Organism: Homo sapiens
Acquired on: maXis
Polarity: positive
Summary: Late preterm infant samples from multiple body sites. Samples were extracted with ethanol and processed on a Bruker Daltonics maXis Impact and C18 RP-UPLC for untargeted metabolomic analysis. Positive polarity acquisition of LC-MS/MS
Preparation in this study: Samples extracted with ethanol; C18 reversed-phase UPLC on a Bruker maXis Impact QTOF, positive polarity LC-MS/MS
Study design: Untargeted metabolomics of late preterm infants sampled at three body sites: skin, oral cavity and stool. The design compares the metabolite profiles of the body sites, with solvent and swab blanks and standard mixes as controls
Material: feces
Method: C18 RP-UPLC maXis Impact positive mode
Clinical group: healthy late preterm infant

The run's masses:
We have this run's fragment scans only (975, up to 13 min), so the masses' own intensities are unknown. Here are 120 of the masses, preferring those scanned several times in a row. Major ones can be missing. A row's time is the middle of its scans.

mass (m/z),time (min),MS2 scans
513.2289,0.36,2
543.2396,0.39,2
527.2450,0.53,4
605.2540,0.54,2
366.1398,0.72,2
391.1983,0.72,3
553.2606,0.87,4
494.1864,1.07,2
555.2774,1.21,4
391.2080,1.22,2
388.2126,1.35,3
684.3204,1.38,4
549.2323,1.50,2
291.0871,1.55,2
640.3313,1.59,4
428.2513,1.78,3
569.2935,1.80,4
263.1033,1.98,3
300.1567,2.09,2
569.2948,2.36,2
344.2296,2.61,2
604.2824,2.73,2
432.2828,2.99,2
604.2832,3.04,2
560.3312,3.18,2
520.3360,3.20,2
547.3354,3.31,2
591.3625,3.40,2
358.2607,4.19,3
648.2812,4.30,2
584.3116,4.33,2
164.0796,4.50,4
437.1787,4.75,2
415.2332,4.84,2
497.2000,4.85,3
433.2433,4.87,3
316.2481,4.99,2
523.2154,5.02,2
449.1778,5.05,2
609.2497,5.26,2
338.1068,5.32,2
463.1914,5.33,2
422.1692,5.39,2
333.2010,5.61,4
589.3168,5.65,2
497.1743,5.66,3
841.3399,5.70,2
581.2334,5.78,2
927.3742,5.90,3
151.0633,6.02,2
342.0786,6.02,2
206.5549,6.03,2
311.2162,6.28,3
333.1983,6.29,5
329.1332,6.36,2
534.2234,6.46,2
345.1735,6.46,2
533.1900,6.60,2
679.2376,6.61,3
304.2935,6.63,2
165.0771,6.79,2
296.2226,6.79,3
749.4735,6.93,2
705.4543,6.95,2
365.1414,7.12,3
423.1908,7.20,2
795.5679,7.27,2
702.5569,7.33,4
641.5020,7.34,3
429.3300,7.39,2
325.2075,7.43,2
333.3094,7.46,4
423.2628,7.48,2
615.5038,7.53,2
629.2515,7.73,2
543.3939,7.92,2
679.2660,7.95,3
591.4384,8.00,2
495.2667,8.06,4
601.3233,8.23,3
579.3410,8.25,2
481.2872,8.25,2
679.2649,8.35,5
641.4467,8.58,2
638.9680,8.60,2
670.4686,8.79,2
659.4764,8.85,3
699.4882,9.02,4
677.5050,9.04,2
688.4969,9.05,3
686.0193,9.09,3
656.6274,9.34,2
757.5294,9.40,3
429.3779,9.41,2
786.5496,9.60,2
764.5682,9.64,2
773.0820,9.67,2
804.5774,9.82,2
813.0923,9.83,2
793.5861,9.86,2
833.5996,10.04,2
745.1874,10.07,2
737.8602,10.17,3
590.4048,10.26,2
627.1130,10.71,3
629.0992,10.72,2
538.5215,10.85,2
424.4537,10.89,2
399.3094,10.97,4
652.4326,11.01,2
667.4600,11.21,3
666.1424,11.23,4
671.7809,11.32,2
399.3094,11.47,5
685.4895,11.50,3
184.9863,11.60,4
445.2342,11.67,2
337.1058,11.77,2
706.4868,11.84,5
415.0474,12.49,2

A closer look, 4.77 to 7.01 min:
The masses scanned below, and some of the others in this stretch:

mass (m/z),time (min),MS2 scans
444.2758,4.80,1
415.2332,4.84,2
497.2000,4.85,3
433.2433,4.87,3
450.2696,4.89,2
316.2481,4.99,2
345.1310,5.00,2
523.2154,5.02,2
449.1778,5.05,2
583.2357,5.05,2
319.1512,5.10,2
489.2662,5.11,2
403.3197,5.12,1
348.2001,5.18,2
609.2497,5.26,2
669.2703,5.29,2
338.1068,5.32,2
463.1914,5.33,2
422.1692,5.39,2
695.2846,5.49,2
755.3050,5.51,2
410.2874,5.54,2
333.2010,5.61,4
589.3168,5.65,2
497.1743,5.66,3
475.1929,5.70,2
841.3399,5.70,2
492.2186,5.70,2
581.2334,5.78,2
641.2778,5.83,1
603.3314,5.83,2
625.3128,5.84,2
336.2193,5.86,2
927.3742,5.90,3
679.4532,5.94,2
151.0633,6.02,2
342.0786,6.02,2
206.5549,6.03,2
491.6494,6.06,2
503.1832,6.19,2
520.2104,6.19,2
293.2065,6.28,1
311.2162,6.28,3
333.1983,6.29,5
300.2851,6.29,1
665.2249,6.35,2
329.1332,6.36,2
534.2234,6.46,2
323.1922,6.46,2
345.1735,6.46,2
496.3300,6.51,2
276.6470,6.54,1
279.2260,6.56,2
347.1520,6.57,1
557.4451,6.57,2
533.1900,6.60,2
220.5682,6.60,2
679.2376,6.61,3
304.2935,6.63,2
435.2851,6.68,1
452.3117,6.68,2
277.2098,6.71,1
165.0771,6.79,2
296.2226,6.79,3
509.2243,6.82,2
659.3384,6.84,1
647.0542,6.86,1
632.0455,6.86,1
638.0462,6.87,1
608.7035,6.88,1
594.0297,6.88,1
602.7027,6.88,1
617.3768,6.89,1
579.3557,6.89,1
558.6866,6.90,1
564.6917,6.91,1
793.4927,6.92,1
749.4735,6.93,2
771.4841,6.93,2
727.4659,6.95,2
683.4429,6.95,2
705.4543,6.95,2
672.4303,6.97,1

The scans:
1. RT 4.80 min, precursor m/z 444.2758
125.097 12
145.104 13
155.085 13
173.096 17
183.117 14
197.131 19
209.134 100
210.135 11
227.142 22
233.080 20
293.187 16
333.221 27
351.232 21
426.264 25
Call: Ion formula C26H38NO5+; adduct and structure open. Class: Steroids and steroid derivatives.
Assigned peaks:
- m/z 125.097 C8H13O+
- m/z 173.096 C12H13O+
- m/z 183.117 C14H15+
- m/z 209.134 C16H17+
- m/z 227.142 C16H19O+
- m/z 233.080 C13H13O4+
- m/z 333.221 C24H29O+
- m/z 351.232 C24H31O2+ (C2H7NO3 lost)
- m/z 426.264 C26H36NO4+ (H2O lost)

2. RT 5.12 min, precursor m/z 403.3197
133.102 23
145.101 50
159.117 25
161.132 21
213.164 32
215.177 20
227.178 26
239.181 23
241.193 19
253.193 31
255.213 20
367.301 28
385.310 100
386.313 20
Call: Ion C26H43O3+, likely [M+H-2H2O]+ of C26H46O5; structure open. Class: Steroids and steroid derivatives.
Assigned peaks:
- m/z 133.102 C10H13+
- m/z 145.101 C11H13+
- m/z 159.117 C12H15+
- m/z 161.132 C12H17+
- m/z 213.164 C16H21+ (C10H22O3 lost)
- m/z 255.213 C19H27+ (C7H16O3 lost)
- m/z 367.301 C26H39O+ (2 H2O lost)
- m/z 385.310 C26H41O2+ (H2O lost)

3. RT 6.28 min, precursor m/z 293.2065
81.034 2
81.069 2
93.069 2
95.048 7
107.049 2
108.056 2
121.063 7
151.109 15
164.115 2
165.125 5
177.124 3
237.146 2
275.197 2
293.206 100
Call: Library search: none. No formula scored well. Neutral losses: H2O to 275.197.

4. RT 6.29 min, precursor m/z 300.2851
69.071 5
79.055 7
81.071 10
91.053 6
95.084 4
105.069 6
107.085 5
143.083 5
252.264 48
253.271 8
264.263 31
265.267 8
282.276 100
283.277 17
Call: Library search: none. No formula scored well. Neutral losses: H2O to 282.276, 2 H2O to 264.263. Fragments with one fitting formula: 81.071 C6H9+, 79.055 C6H7+, 69.071 C5H9+.

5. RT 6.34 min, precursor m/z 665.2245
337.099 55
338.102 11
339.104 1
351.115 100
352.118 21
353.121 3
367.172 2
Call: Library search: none. Ranked ion formulas (unconfirmed): C35H37O13+, score 0.16.

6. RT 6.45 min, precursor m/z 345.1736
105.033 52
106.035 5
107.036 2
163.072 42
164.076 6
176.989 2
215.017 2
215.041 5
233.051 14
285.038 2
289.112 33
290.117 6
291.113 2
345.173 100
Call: Tentative composition C20H25O5+. This spectrum alone may not be enough to confirm it.

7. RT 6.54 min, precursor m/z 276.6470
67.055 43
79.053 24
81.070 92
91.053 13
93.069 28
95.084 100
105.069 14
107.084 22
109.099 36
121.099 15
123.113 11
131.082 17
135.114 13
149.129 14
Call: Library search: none. No formula scored well. Fragments with one fitting formula: 67.055 C5H7+.

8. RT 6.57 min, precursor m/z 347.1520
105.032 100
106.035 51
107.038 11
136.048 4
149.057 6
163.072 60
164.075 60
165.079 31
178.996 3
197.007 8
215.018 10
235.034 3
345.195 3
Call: Tentative composition C19H23O6+. This spectrum alone may not be enough to confirm it. Much of the strong signal is not assigned to this ion.

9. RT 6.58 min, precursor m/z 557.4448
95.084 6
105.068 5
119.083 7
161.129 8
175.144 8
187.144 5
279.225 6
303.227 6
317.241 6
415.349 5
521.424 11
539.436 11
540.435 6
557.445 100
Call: Possibly a dimer of the ion at 279.225. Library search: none. No formula scored well. Neutral losses: H2O to 539.436, 2 H2O to 521.424.

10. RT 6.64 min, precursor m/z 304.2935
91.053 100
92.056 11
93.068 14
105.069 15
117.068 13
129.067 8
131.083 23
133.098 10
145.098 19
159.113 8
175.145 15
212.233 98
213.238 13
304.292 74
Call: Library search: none. No formula scored well.

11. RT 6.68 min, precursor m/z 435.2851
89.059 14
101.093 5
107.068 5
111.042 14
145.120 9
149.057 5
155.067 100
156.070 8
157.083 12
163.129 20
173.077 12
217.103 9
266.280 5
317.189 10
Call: Tentative composition C22H40N2NaO5+. Another ion of the same compound would help confirm this.
Assigned peaks:
- m/z 157.083 C6H14NaO3+
- m/z 217.103 C17H13+

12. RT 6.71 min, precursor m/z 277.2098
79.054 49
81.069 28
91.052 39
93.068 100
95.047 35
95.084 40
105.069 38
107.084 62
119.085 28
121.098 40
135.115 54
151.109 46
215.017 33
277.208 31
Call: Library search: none. No formula scored well.

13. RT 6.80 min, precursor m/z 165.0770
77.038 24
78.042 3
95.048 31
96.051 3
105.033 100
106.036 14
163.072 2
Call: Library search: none. Ranked ion formulas (unconfirmed): C7H9N4O+, score 0.39.

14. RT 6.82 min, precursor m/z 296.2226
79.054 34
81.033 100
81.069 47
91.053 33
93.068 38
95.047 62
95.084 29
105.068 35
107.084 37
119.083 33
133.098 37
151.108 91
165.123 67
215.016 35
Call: Ion formula C17H30NO3+; adduct and structure open. This scan alone may not settle the call. Much of the strong signal is not assigned to this ion.

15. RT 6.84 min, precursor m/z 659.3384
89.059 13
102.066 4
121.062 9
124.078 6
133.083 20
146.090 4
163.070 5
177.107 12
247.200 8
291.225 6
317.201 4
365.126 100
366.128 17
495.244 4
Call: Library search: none. No formula scored well. Fragments with one fitting formula: 124.078 C7H10NO+, 89.059 C4H9O2+.

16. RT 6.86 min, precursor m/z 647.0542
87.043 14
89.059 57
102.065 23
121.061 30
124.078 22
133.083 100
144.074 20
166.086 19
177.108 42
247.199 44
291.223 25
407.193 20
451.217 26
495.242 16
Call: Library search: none. No formula scored well. Fragments with one fitting formula: 124.078 C7H10NO+, 102.065 C3H8N3O+, 87.043 C4H7O2+.

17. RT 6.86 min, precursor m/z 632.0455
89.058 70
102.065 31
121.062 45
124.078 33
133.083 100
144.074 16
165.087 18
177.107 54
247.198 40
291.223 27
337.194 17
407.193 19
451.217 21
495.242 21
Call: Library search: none. No formula scored well. Fragments with one fitting formula: 102.065 C3H8N3O+.

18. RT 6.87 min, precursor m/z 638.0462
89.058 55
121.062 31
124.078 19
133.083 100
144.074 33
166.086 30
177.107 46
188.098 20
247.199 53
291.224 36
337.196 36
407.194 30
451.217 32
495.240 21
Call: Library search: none. No formula scored well.

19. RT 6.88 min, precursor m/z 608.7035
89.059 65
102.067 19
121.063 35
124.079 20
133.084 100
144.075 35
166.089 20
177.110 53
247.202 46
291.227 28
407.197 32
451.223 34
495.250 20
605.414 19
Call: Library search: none. No formula scored well. Fragments with one fitting formula: 89.059 C4H9O2+. Possible markers: 89.059 (polyethylene glycol unit).

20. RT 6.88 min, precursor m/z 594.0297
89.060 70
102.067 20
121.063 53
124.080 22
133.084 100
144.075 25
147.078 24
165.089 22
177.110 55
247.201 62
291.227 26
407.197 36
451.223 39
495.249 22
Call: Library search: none. No formula scored well. Fragments with one fitting formula: 89.060 C4H9O2+. Possible markers: 89.060 (polyethylene glycol unit).

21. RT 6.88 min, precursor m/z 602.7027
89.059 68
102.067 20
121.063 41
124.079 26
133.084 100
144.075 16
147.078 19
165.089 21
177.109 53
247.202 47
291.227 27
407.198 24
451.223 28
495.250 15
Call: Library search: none. No formula scored well. Fragments with one fitting formula: 89.059 C4H9O2+. Possible markers: 89.059 (polyethylene glycol unit).

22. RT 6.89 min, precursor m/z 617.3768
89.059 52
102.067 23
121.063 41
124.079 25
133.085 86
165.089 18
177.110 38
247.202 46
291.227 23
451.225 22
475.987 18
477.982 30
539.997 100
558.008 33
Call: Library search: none. No formula scored well. Fragments with one fitting formula: 89.059 C4H9O2+. Possible markers: 89.059 (polyethylene glycol unit).

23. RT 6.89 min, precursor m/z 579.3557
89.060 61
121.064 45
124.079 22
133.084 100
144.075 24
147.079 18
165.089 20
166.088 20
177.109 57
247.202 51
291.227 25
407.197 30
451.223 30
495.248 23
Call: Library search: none. No formula scored well. Fragments with one fitting formula: 89.060 C4H9O2+. Possible markers: 89.060 (polyethylene glycol unit).

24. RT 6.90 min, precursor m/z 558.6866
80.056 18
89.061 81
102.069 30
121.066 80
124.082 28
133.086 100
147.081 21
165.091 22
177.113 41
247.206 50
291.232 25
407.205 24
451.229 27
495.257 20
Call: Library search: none. No formula scored well. Fragments with one fitting formula: 89.061 C4H9O2+. Possible markers: 89.061 (polyethylene glycol unit).

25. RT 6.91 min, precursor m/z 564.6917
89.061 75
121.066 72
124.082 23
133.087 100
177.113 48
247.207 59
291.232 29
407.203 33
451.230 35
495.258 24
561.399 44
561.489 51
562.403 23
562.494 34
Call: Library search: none. No formula scored well. Fragments with one fitting formula: 89.061 C4H9O2+. Possible markers: 89.061 (polyethylene glycol unit).

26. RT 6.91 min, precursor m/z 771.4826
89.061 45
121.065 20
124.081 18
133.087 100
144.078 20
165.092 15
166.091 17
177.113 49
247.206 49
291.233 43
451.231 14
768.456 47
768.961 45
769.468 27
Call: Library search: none. No formula scored well. Fragments with one fitting formula: 89.061 C4H9O2+. Possible markers: 89.061 (polyethylene glycol unit).

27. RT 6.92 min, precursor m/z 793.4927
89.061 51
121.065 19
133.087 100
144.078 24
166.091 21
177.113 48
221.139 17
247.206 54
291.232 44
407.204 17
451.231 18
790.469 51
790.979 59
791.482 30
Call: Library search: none. No formula scored well. Fragments with one fitting formula: 89.061 C4H9O2+. Possible markers: 89.061 (polyethylene glycol unit).

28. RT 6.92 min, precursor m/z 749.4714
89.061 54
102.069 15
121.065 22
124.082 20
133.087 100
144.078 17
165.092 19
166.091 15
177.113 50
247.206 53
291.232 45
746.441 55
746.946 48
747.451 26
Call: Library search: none. No formula scored well. Fragments with one fitting formula: 89.061 C4H9O2+. Possible markers: 89.061 (polyethylene glycol unit).

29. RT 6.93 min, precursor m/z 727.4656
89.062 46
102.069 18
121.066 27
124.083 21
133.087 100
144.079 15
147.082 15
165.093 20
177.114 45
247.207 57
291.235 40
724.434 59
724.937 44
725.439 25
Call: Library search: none. No formula scored well. Fragments with one fitting formula: 89.062 C4H9O2+. Possible markers: 89.062 (polyethylene glycol unit).

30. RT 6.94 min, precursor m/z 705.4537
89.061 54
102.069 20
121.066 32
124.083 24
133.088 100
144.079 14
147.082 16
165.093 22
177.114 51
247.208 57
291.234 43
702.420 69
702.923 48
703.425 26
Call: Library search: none. No formula scored well. Fragments with one fitting formula: 89.061 C4H9O2+. Possible markers: 89.061 (polyethylene glycol unit).

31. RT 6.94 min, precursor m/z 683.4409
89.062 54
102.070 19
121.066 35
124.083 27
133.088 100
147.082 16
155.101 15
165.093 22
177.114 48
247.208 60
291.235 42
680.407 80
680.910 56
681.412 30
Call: Tentative composition C35H64NaO11+. This scan alone may not settle the call.
Assigned peaks:
- m/z 89.062 C4H9O2+
- m/z 121.066 C8H9O+
- m/z 133.088 C6H13O3+
- m/z 147.082 C10H11O+
- m/z 165.093 C10H13O2+
- m/z 177.114 C8H17O4+
- m/z 247.208 C17H27O+
- m/z 291.235 C19H31O2+
Chance of each structure for C35H64O11 [M+Na]+:
- 0.36 CCCCCCCCCc1ccc(OCCOCCOCCOCCOCCOCCOCCOCCOCCOCCO)cc1
- 0.64 not listed

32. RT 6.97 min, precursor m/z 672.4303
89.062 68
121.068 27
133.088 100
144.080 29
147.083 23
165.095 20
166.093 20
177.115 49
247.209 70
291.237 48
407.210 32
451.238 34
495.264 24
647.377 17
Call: Tentative composition C35H62NO11+. This spectrum alone may not be enough to confirm it. Much of the strong signal is not assigned to this ion.

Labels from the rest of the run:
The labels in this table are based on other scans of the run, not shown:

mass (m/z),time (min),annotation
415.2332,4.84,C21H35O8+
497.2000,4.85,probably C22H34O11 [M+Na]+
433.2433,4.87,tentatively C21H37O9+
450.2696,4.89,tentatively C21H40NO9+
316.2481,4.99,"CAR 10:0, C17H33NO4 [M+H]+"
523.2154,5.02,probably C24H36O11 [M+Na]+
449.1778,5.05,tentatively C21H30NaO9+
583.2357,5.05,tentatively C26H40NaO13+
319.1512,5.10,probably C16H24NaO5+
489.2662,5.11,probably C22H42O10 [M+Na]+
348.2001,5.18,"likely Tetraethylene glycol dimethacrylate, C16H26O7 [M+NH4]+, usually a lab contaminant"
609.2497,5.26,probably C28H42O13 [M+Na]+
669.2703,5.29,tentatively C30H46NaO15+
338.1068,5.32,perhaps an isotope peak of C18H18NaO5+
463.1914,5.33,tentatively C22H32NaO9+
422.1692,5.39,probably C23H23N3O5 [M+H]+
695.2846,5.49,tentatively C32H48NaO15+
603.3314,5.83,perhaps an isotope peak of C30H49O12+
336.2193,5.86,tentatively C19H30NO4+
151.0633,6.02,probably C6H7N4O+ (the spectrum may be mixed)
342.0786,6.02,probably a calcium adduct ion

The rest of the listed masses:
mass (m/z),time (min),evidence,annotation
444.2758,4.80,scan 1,C26H38NO5+
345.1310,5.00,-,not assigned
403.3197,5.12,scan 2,probably C26H46O5 [M+H-2H2O]+
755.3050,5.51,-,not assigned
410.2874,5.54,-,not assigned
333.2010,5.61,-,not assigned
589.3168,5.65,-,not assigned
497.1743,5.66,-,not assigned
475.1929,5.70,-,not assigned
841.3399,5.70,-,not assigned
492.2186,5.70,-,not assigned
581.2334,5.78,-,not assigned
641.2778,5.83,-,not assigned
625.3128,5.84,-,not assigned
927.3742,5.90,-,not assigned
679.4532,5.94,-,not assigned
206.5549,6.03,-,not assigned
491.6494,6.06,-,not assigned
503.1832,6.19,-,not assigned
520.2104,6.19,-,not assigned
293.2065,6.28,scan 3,not assigned
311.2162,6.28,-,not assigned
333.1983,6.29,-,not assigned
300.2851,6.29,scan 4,not assigned
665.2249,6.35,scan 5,not assigned
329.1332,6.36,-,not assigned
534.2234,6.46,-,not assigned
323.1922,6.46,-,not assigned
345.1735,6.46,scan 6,tentatively C20H25O5+
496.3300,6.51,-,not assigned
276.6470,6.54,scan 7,not assigned
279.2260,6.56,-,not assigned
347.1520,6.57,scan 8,tentatively C19H23O6+ (the spectrum may be mixed)
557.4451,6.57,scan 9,not assigned
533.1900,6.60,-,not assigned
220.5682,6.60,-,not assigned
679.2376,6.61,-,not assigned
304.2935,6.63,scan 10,not assigned
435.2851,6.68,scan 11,tentatively C22H40N2NaO5+
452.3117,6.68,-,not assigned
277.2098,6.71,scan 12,not assigned
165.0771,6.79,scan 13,not assigned
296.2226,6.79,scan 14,probably C17H30NO3+ (the spectrum may be mixed)
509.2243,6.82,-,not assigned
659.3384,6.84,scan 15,not assigned
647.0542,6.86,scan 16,not assigned
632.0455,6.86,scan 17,not assigned
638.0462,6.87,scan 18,not assigned
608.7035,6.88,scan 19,not assigned
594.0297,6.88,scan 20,not assigned
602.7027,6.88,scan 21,not assigned
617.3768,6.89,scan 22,not assigned
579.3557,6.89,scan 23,not assigned
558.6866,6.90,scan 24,not assigned
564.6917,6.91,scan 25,not assigned
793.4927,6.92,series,"likely an ethoxylated polymer, one of a series 44.026 Da apart in neutral mass"
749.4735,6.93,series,"likely an ethoxylated polymer, one of a series 44.026 Da apart in neutral mass"
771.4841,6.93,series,"likely an ethoxylated polymer, one of a series 44.026 Da apart in neutral mass"
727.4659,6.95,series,"likely an ethoxylated polymer, one of a series 44.026 Da apart in neutral mass"
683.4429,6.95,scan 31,"tentatively C35H64NaO11+, in a PEG-type series, so probably a contaminant"
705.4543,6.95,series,"likely an ethoxylated polymer, one of a series 44.026 Da apart in neutral mass"
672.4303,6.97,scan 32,tentatively C35H62NO11+ (the spectrum may be mixed)